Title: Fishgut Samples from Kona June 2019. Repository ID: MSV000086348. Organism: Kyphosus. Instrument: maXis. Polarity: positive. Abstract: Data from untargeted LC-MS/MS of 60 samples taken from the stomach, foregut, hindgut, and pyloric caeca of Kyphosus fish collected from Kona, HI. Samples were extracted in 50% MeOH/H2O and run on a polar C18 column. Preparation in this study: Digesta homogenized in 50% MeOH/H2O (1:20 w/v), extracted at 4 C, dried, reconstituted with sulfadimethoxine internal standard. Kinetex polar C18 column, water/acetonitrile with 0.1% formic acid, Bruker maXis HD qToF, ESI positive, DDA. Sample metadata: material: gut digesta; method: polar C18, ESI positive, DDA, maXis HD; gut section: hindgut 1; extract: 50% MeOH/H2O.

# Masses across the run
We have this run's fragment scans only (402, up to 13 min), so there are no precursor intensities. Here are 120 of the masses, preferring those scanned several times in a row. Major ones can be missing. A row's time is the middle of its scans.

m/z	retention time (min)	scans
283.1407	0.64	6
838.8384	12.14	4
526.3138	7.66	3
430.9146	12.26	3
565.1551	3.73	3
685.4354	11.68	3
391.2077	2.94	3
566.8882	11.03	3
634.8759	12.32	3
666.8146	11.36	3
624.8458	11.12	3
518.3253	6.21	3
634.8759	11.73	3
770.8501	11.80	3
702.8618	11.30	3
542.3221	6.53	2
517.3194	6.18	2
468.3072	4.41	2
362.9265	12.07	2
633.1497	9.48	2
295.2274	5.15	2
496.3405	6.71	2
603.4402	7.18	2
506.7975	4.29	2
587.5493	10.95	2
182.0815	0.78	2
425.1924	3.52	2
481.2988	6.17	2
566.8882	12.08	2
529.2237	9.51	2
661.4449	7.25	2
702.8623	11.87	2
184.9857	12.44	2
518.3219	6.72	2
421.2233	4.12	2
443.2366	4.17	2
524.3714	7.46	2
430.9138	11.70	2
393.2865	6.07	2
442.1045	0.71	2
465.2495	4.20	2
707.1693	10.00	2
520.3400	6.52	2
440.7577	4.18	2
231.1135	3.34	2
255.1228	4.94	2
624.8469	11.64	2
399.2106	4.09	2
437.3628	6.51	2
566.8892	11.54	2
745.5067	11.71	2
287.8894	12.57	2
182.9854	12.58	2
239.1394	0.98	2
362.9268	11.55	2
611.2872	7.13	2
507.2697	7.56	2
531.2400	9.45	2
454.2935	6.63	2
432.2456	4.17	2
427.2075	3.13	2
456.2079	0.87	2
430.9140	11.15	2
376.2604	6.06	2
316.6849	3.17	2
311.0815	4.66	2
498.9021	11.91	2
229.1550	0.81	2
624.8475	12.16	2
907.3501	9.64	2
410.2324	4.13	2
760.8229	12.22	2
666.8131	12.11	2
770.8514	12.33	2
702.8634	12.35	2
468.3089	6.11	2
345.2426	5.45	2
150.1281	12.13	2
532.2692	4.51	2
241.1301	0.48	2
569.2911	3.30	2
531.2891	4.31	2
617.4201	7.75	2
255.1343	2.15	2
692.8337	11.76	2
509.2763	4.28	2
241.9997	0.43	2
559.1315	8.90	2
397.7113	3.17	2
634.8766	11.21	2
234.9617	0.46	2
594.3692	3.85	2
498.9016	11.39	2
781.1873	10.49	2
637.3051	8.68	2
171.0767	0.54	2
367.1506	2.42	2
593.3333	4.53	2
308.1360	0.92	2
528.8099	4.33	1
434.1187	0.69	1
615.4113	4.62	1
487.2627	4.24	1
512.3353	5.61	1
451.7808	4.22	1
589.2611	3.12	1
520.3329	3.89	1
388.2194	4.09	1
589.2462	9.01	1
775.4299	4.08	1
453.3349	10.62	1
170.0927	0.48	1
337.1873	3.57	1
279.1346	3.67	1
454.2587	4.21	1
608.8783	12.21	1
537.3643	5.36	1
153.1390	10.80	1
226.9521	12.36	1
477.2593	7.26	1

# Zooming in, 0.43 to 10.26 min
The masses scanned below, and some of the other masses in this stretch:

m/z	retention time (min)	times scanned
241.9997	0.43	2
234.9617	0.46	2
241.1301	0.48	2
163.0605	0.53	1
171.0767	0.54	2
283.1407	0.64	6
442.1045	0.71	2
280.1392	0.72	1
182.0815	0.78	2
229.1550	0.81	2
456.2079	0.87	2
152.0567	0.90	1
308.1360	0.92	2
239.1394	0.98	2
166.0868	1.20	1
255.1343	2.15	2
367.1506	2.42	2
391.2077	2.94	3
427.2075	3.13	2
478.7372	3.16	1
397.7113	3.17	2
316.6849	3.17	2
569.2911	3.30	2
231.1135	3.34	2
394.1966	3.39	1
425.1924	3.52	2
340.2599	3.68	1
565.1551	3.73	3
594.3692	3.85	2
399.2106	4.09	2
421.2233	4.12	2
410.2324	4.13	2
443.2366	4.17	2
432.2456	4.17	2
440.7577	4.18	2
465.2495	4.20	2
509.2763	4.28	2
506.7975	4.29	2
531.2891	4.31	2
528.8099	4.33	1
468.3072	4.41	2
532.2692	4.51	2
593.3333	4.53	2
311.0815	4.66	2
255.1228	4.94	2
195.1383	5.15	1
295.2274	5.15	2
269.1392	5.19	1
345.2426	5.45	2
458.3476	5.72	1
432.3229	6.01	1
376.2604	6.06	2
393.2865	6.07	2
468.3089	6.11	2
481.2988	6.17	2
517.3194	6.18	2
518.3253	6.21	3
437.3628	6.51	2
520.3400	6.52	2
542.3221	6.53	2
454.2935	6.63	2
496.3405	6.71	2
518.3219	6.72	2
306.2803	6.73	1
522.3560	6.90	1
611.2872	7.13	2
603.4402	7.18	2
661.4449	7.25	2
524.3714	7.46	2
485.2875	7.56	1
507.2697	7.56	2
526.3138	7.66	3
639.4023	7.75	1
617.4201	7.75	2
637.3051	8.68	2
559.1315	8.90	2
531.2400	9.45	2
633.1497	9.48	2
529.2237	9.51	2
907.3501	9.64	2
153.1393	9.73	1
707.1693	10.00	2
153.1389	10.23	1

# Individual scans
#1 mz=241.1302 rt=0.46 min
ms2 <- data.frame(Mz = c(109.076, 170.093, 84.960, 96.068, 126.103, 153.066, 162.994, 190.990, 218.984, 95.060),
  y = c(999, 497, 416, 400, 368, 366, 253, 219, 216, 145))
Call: Low-mass fragments fit 170.093 C7H12N3O2+, 153.066 C7H9N2O2+, 126.103 C6H12N3+, 109.076 C6H9N2+, 95.060 C5H7N2+. No confident formula. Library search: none.

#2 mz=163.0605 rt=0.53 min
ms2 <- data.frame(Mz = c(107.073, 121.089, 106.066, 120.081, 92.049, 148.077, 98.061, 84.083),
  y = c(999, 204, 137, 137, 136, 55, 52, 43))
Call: Low-mass fragments fit 92.049 C6H6N+. No confident formula. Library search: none.

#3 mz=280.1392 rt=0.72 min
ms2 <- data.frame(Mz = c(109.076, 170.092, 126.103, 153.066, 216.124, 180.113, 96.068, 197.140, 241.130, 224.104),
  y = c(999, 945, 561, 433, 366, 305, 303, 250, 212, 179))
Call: Ion formula C11H22NO7+; adduct and structure open. A better scan would help confirm this.

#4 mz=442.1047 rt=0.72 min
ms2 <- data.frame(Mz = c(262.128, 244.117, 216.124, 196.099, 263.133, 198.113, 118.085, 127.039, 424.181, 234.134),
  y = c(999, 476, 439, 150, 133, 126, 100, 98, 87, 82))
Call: Low-mass fragments fit 127.039 C6H7O3+. No confident formula. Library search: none.

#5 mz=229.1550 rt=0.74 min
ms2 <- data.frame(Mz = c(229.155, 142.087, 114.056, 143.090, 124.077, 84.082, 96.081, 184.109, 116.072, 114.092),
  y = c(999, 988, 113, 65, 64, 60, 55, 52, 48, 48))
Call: [M]+ of C11H21N2O3; best candidate, uncertain: Tmap, CC(C(=O)N1CCCC1C(=O)[O-])[N+](C)(C)C.
Possible structures (probability): Tmap, CC(C(=O)N1CCCC1C(=O)[O-])[N+](C)(C)C as [M]+ 0.66 | C[N+](C)(C)CCC(=O)N1CCCC1C(=O)O as [M]+ (in silico) 0.03 | something else 0.31
Peaks: 84.082: C5H10N+ | 96.081: C6H10N+ | 114.056: C5H8NO2+ | 114.092: C6H12NO+ | 124.077: C7H10NO+ | 142.087: C7H12NO2+ (loss of C4H9NO) | 229.155: C11H21N2O3+ precursor

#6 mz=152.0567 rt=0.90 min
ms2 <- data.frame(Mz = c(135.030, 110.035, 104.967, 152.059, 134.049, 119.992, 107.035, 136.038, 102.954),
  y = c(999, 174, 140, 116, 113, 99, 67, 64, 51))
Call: Ion formula C5H6N5O+; adduct and structure open.
Peaks: 107.035: C4H3N4+ (loss of CH3NO) | 110.035: C4H4N3O+ (loss of CH2N2) | 135.030: C5H3N4O+ (loss of NH3)

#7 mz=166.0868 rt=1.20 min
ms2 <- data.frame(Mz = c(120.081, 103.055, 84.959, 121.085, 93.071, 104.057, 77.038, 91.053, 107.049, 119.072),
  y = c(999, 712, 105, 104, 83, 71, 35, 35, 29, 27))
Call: Neutral formula C9H11NO2 ([M+H]+); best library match Phenylalanine, SMILES NC(Cc1ccccc1)C(=O)O.
Peaks: 91.053: C7H7+ benzyl/tropylium | 93.071: C7H9+ (*Cc1ccccc1) | 103.055: C8H7+ (loss of CH5NO2) | 107.049: C7H7O+ (loss of C2H5NO) | 120.081: C8H10N+ phenylalanine immonium

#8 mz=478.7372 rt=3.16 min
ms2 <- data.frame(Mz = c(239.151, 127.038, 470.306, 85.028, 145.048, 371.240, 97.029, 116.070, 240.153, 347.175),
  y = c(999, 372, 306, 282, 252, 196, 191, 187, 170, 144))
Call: Low-mass fragments fit 116.070 C5H10NO2+, 85.028 C4H5O2+. No confident formula. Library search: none.

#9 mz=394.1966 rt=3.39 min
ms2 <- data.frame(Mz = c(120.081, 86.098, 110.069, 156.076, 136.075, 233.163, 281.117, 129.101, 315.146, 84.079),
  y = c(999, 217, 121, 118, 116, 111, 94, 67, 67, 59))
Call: C19H28N3O6+; most likely C19H27N3O6 as [M+H]+. No structure assigned. A better scan would help confirm this.
Possible structures for C19H27N3O6 [M+H]+ (probability): Phe-Val-Glu, CC(C)C(NC(=O)C(N)Cc1ccccc1)C(=O)NC(CCC(=O)O)C(=O)O 0.08 | Phe-Glu-Val, CC(C)C(NC(=O)C(CCC(=O)O)NC(=O)C(N)Cc1ccccc1)C(=O)O 0.05 | something else 0.87
Peaks: 120.081: C8H10N+ | 156.076: C6H10N3O2+ | 281.117: C18H17O3+

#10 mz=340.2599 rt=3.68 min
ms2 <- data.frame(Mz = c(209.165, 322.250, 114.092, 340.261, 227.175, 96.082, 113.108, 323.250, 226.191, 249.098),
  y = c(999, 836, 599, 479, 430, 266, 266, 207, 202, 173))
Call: Likely O=C1CCCCCNC(=O)CCCCCNC(=O)CCCCCN1 (C18H33N3O3, [M+H]+).
Possible structures for C18H33N3O3 [M+H]+ (probability): O=C1CCCCCNC(=O)CCCCCNC(=O)CCCCCN1 0.73 | something else 0.27
Peaks: 96.082: C6H10N+ | 113.108: C6H13N2+ | 114.092: C6H12NO+ | 209.165: C12H21N2O+ | 226.191: C12H24N3O+ | 227.175: C12H23N2O2+ | 322.250: C18H32N3O2+ (loss of H2O) | 340.261: C18H34N3O3+ precursor

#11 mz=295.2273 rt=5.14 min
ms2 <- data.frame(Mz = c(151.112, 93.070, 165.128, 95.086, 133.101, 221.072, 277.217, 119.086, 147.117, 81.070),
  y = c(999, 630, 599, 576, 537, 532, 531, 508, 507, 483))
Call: C18H31O3+; most likely C18H30O3 as [M+H]+. No structure assigned.
Peaks: 81.070: C6H9+ | 93.070: C7H9+ | 95.086: C7H11+ | 119.086: C9H11+ | 133.101: C10H13+ | 147.117: C11H15+ | 151.112: C10H15O+ | 165.128: C11H17O+ | 277.217: C18H29O2+ (loss of H2O)

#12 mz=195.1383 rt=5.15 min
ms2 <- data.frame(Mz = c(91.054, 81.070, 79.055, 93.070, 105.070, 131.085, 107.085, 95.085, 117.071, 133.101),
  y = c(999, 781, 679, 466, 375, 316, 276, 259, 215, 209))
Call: Ion formula C12H19O2+; adduct and structure open.
Peaks: 79.055: C6H7+ | 81.070: C6H9+ | 91.054: C7H7+ | 93.070: C7H9+ | 95.085: C7H11+ | 105.070: C8H9+ (loss of C4H10O2) | 107.085: C8H11+ (loss of C4H8O2) | 117.071: C9H9+ | 131.085: C10H11+ | 133.101: C10H13+ (loss of C2H6O2)

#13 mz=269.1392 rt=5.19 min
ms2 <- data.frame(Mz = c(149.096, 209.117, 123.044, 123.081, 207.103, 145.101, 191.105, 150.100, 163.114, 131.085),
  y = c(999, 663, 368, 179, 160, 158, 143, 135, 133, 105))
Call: C14H21O5+; most likely C14H20O5 as [M+H]+. No structure assigned.
Possible structures for C14H20O5 [M+H]+ (probability): 3,4-dimethyl-5-carboxyethyl-2-furanpentanoic acid, Cc1c(CCCCC(=O)O)oc(CCC(=O)O)c1C 0.38 | CC(=O)C1CCC(C)C2CCC3(C)OOC12C(=O)O3 0.10 | 2-[2-(carboxymethyl)-5-hydroxy-2-adamantyl]acetic acid, O=C(O)CC1(CC(=O)O)C2CC3CC1CC(O)(C3)C2 0.05 | CC1CCC2CC(=O)OC3OC4(C)CCC1C23OO4 0.04 | something else 0.43
Peaks: 123.044: C7H7O2+ | 123.081: C8H11O+ | 131.085: C10H11+ | 145.101: C11H13+ | 149.096: C10H13O+ | 207.103: C12H15O3+ (loss of C2H6O2) | 209.117: C12H17O3+ (loss of C2H4O2)

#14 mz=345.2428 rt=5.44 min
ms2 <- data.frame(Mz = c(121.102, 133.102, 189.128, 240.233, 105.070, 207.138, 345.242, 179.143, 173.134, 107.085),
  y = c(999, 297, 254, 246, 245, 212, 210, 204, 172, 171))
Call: Ion formula C22H33O3+; adduct and structure open.
Peaks: 105.070: C8H9+ | 107.085: C8H11+ | 121.102: C9H13+ | 133.102: C10H13+ | 173.134: C13H17+ | 179.143: C12H19O+ | 189.128: C13H17O+ | 207.138: C13H19O2+ | 345.242: C22H33O3+ precursor

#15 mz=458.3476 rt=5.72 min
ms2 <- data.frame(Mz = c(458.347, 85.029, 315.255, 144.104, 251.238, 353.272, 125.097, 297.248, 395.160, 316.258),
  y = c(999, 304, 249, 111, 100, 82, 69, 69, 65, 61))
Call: Lipid: CAR 18:1;O2 (C25H47NO6, [M+H]+).
Peaks: 85.029: C4H5O2+ | 125.097: C8H13O+ | 251.238: C17H31O+ | 315.255: C18H35O4+ | 353.272: C24H35NO+• | 458.347: C25H48NO6+ precursor

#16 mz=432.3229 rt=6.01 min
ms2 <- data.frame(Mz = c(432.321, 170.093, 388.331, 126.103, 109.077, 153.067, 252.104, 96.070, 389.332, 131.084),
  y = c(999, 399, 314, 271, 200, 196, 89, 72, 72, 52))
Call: C25H42N3O3+; most likely C25H41N3O3 as [M+H]+. No structure assigned. Likely class: Carboxylic acids and derivatives.
Peaks: 109.077: C6H9N2+ | 126.103: C6H12N3+ | 153.067: C7H9N2O2+ | 170.093: C7H12N3O2+ | 432.321: C25H42N3O3+ precursor

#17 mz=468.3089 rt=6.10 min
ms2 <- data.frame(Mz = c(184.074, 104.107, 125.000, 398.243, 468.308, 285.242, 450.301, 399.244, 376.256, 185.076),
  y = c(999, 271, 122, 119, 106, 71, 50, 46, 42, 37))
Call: Level 3: LPC 14:0 | C22H46NO7P | [M+H]+.
Peaks: 104.107: C5H14NO+ | 125.000: C2H6O4P+ | 184.074: C5H15NO4P+ | 468.308: C22H47NO7P+ precursor

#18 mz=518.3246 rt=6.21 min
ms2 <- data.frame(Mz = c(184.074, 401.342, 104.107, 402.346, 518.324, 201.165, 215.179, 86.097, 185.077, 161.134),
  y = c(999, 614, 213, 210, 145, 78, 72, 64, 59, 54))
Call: Fragments are those of a lysophosphatidylcholine. Mass fits LPC 18:3, C26H48NO7P, as [M+H]+.
Peaks: 86.097: C5H12N+ | 104.107: C5H14NO+ | 161.134: C12H17+ | 184.074: C5H15NO4P+ | 201.165: C15H21+ | 215.179: C16H23+ | 518.324: C26H49NO7P+ precursor

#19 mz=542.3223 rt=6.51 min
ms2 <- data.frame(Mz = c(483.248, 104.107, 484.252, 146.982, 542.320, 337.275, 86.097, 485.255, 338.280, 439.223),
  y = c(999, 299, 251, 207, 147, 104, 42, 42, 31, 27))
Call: C26H50NNaO7P+; most likely C26H50NO7P as [M+Na]+. No structure assigned. Likely class: Glycerophospholipids.
Peaks: 86.097: C5H12N+ | 104.107: C5H14NO+ | 146.982: C2H5NaO4P+ | 337.275: C21H37O3+ | 483.248: C23H41NaO7P+ (loss of C3H9N) | 542.320: C26H50NNaO7P+ precursor

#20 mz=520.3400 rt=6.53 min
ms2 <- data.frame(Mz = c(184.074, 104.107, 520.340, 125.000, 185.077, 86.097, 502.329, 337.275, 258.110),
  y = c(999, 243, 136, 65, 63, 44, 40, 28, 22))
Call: Elutes with scan 19, and together they fit one molecule, C26H50NO7P, as [M+Na]+ there and [M+H]+ here. LPC 18:2, C26H50NO7P, [M+H]+; lysophosphatidylcholine by its class-specific fragments.
Peaks: 86.097: C5H12N+ | 104.107: C5H14NO+ | 125.000: C2H6O4P+ | 184.074: C5H15NO4P+ | 502.329: C26H49NO6P+ (loss of H2O) | 520.340: C26H51NO7P+ precursor

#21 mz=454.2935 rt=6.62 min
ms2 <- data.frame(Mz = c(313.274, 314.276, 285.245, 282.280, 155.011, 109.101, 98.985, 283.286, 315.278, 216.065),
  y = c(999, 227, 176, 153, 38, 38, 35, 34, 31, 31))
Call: Fragments are those of a lysophosphatidylethanolamine. Mass fits LPE 16:0, C21H44NO7P, as [M+H]+.
Peaks: 282.280: C18H36NO+ | 285.245: C20H31N+• | 313.274: C19H37O3+

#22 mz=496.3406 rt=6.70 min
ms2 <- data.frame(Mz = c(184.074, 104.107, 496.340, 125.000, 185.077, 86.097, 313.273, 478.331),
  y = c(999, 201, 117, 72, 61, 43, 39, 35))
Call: Level 3: LPC 16:0 | C24H50NO7P | [M+H]+.
Peaks: 86.097: C5H12N+ | 104.107: C5H14NO+ | 125.000: C2H6O4P+ | 184.074: C5H15NO4P+ | 496.340: C24H51NO7P+ precursor

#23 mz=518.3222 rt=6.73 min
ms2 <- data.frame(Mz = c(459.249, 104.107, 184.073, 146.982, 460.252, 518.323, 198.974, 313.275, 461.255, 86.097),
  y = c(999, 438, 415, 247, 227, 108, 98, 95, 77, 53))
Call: Comes out with scan 22, and together they fit one molecule, C24H50NO7P, as [M+H]+ there and [M+Na]+ here. [M+Na]+ of C24H50NO7P. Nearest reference: LPC 16:0; the fit is partial. Class: lysophosphatidylcholine.
Peaks: 86.097: C5H12N+ | 104.107: C5H14NO+ | 146.982: C2H5NaO4P+ | 313.275: C19H37O3+ | 459.249: C21H41NaO7P+ (loss of C3H9N) | 518.323: C24H50NNaO7P+ precursor

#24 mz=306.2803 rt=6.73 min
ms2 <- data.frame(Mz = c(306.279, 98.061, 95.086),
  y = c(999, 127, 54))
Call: Ion formula C20H36NO+; adduct and structure open.
Peaks: 95.086: C7H11+ | 98.061: C5H8NO+ | 306.279: C20H36NO+ precursor

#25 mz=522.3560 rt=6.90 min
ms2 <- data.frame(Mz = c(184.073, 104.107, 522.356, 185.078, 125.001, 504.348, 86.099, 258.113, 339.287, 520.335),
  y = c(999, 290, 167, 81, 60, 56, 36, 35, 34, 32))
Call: [M+H]+ of LPC 18:1, C26H52NO7P (rule-based lipid annotation).
Peaks: 104.107: C5H14NO+ | 184.073: C5H15NO4P+ | 522.356: C26H53NO7P+ precursor

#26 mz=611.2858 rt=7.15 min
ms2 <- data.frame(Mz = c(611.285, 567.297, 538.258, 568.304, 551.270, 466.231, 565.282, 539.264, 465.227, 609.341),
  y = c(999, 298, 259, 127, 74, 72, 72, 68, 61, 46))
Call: C35H39N4O6+; most likely C35H38N4O6 as [M+H]+. No structure assigned. Likely class: Tetrapyrroles and derivatives.
Peaks: 465.227: C28H33O6+ | 538.258: C32H34N4O4+• | 539.264: C32H35N4O4+ (loss of C3H4O2) | 565.282: C34H37N4O4+ (loss of CH2O2) | 567.297: C34H39N4O4+ (loss of CO2) | 611.285: C35H39N4O6+ precursor

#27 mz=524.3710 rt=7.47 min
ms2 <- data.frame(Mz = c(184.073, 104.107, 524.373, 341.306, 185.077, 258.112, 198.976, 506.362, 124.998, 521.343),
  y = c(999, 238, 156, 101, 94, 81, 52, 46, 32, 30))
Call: [M+H]+ of LPC 18:0, C26H54NO7P (rule-based lipid annotation).
Peaks: 104.107: C5H14NO+ | 184.073: C5H15NO4P+ | 341.306: C21H41O3+ | 506.362: C26H53NO6P+ (loss of H2O) | 524.373: C26H55NO7P+ precursor

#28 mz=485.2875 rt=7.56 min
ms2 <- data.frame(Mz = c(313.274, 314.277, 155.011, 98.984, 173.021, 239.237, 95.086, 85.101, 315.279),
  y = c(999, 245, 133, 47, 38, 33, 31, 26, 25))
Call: C22H45O9P, seen as [M+H]+: LPG 16:0.
Peaks: 155.011: C3H8O5P+ | 173.021: C3H10O6P+ | 239.237: C16H31O+ | 313.274: C19H37O3+

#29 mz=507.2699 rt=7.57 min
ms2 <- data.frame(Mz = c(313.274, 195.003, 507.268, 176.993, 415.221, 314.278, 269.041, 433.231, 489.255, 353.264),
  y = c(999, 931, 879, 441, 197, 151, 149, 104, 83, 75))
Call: Elutes with scan 28, and together they fit one molecule, C22H45O9P, as [M+H]+ there and [M+Na]+ here. Lipid LPG 16:0 (C22H45O9P, [M+Na]+); chains and positions are not fixed.
Peaks: 176.993: C3H7NaO5P+ | 195.003: C3H9NaO6P+ | 269.041: C6H15NaO8P+ | 313.274: C19H37O3+ | 415.221: C19H37NaO6P+ (loss of C3H8O3) | 507.268: C22H45NaO9P+ precursor

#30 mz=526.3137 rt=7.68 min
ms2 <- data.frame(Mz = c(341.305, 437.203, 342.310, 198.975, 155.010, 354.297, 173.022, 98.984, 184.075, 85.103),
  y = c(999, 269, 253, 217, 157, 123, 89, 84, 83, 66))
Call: Ion formula C24H49NO9P+; adduct and structure open. Likely class: Glycerophospholipids.
Peaks: 98.984: H4O4P+ | 155.010: C3H8O5P+ | 173.022: C3H10O6P+ | 184.075: C5H15NO4P+ | 341.305: C21H41O3+

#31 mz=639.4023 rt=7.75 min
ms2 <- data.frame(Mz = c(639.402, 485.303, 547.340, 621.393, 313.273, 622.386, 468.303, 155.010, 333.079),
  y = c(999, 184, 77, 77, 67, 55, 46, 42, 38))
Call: C40H56NaO5+; most likely C40H56O5 as [M+Na]+. No structure assigned. Likely class: Prenol lipids.
Possible structures for C40H56O5 [M+Na]+ (probability): Fucoxanthinol, CC(C=C=C1C(C)(C)CC(O)CC1(C)O)=CC=CC(C)=CC=CC=C(C)C=CC=C(C)C(=O)CC12OC1(C)CC(O)CC2(C)C 0.17 | Allenicmytiloxanthin, CC(C=C=C1C(C)(C)CC(O)CC1(C)O)=CC=CC(C)=CC=CC=C(C)C=CC=C(C)C(O)=CC(=O)C1(C)CC(O)CC1(C)C 0.04 | Cyclomytiloxanthin, CC(C=CC=C(C)C=CC12OC(CC1(C)C)CC2(C)O)=CC=CC=C(C)C=CC=C(C)C(O)=CC(=O)C1(C)CC(O)CC1(C)C 0.03 | something else 0.76
Peaks: 468.303: C33H40O2+• | 485.303: C31H42NaO3+ | 547.340: C33H48NaO5+ (loss of C7H8) | 621.393: C40H54NaO4+ (loss of H2O) | 639.402: C40H56NaO5+ precursor

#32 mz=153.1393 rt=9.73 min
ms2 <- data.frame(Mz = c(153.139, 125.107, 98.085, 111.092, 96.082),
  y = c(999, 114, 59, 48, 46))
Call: Ion formula C9H17N2+; adduct and structure open. Likely class: Azepanes.
Peaks: 96.082: C6H10N+ (loss of C3H7N) | 111.092: C6H11N2+ (loss of C3H6) | 125.107: C7H13N2+ (loss of C2H4) | 153.139: C9H17N2+ precursor

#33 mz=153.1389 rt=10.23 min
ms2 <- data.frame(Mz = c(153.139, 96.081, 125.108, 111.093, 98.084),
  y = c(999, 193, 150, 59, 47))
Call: Ion formula C9H17N2+; adduct and structure open. Likely class: Azepanes.
Peaks: 96.081: C6H10N+ (loss of C3H7N) | 111.093: C6H11N2+ (loss of C3H6) | 125.108: C7H13N2+ (loss of C2H4) | 153.139: C9H17N2+ precursor

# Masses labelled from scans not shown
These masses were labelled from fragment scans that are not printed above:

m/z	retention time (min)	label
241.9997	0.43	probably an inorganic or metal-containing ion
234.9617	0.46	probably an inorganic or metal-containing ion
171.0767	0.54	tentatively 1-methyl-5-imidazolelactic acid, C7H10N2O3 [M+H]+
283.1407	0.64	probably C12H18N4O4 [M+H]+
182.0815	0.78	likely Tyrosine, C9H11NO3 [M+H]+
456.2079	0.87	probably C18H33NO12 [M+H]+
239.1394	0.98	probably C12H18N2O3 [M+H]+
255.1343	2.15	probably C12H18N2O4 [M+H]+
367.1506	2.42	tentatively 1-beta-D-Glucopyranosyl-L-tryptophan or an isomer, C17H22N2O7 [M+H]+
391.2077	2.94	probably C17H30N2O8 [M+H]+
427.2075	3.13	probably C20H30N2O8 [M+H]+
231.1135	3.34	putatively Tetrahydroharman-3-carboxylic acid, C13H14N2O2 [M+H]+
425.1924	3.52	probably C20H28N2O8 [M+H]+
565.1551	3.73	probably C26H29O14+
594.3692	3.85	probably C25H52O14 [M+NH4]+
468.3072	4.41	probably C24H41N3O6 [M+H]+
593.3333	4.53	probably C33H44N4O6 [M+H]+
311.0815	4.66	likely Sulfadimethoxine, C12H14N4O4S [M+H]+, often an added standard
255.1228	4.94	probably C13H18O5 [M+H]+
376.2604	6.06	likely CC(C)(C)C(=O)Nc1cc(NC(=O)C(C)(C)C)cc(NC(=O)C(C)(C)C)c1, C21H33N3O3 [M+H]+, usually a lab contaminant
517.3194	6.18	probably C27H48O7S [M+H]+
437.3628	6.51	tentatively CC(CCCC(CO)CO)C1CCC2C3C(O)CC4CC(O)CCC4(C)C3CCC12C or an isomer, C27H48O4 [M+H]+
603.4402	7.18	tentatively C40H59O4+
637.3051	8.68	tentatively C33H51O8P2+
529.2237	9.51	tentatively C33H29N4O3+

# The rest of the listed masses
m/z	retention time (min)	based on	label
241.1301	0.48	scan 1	unknown
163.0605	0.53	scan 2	unknown
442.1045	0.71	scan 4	unknown
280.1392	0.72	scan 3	probably C11H22NO7+
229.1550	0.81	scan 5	tentatively Tmap, C11H21N2O3 [M]+
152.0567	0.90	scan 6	C5H6N5O+
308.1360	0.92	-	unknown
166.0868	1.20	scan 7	putatively Phenylalanine, C9H11NO2 [M+H]+
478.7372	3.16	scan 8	unknown
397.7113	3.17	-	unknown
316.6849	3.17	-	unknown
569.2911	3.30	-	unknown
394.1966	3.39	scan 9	probably C19H27N3O6 [M+H]+
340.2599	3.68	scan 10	likely O=C1CCCCCNC(=O)CCCCCNC(=O)CCCCCN1, C18H33N3O3 [M+H]+, usually a lab contaminant
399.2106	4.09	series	likely an ethoxylated polymer, one of a series with steps of C2H4O
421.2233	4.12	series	likely an ethoxylated polymer, one of a series with steps of C2H4O
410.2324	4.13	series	likely an ethoxylated polymer, one of a series with steps of C2H4O
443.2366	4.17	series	likely an ethoxylated polymer, one of a series with steps of C2H4O
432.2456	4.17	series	likely an ethoxylated polymer, one of a series with steps of C2H4O
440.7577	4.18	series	likely an ethoxylated polymer, one of a series with steps of C2H4O
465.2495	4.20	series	likely an ethoxylated polymer, one of a series with steps of C2H4O
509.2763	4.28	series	likely an ethoxylated polymer, one of a series with steps of C2H4O
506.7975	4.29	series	likely an ethoxylated polymer, one of a series with steps of C2H4O
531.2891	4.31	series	likely an ethoxylated polymer, one of a series with steps of C2H4O
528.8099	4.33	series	likely an ethoxylated polymer, one of a series with steps of C2H4O
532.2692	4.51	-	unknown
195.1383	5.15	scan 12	C12H19O2+
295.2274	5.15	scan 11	probably C18H30O3 [M+H]+
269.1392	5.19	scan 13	probably C14H20O5 [M+H]+
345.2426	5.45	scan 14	C22H33O3+
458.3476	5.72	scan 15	CAR 18:1;O2, C25H47NO6 [M+H]+
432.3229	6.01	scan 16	probably C25H41N3O3 [M+H]+
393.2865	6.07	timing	probably [M+NH4]+ of the molecule that gives 376.2604 (C21H33N3O3), usually a lab contaminant
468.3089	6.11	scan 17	LPC 14:0, C22H46NO7P [M+H]+
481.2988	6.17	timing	probably [M+H-2H2O]+ of the molecule that gives 517.3194 (C27H48O7S)
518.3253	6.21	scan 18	LPC 18:3, C26H48NO7P [M+H]+
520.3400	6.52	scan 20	LPC 18:2, C26H50NO7P [M+H]+
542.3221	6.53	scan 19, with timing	probably [M+Na]+ of the molecule that gives 520.3400 (LPC 18:2)
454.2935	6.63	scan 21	LPE 16:0, C21H44NO7P [M+H]+
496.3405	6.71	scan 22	LPC 16:0, C24H50NO7P [M+H]+
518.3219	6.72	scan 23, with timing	probably [M+Na]+ of the molecule that gives 496.3405 (LPC 16:0)
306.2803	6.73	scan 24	C20H36NO+
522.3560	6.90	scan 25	LPC 18:1, C26H52NO7P [M+H]+
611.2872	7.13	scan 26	probably C35H38N4O6 [M+H]+
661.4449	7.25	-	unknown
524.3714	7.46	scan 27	LPC 18:0, C26H54NO7P [M+H]+
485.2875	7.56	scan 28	putatively LPG 16:0, C22H45O9P [M+H]+
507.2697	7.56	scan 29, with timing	probably [M+Na]+ of the molecule that gives 485.2875 (putatively LPG 16:0)
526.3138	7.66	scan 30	C24H49NO9P+
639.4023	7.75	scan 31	probably C40H56O5 [M+Na]+
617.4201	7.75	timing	probably [M+H]+ of the molecule that gives 639.4023 (C40H56O5)
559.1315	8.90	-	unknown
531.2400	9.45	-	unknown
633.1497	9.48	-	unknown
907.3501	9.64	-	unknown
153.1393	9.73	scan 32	C9H17N2+
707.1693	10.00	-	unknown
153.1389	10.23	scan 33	C9H17N2+

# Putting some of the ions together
- At 6.06 min, 2 masses probably come from one molecule, likely CC(C)(C)C(=O)Nc1cc(NC(=O)C(C)(C)C)cc(NC(=O)C(C)(C)C)c1 (C21H33N3O3), usually a lab contaminant: 376.2604 [M+H]+ and 393.2865 [M+NH4]+.
- At 6.18 min, 2 masses probably come from one molecule, C27H48O7S: 517.3194 [M+H]+ and 481.2988 [M+H-2H2O]+.
- At 6.52 min, 2 masses probably come from one molecule, LPC 18:2 (C26H50NO7P): 520.3400 [M+H]+ and 542.3221 [M+Na]+.
- At 6.71 min, 2 masses probably come from one molecule, LPC 16:0 (C24H50NO7P): 496.3405 [M+H]+ and 518.3219 [M+Na]+.
- At 7.56 min, 2 masses probably come from one molecule, putatively LPG 16:0 (C22H45O9P): 485.2875 [M+H]+ and 507.2697 [M+Na]+.
- At 7.75 min, 2 masses probably come from one molecule, C40H56O5: 639.4023 [M+Na]+ and 617.4201 [M+H]+.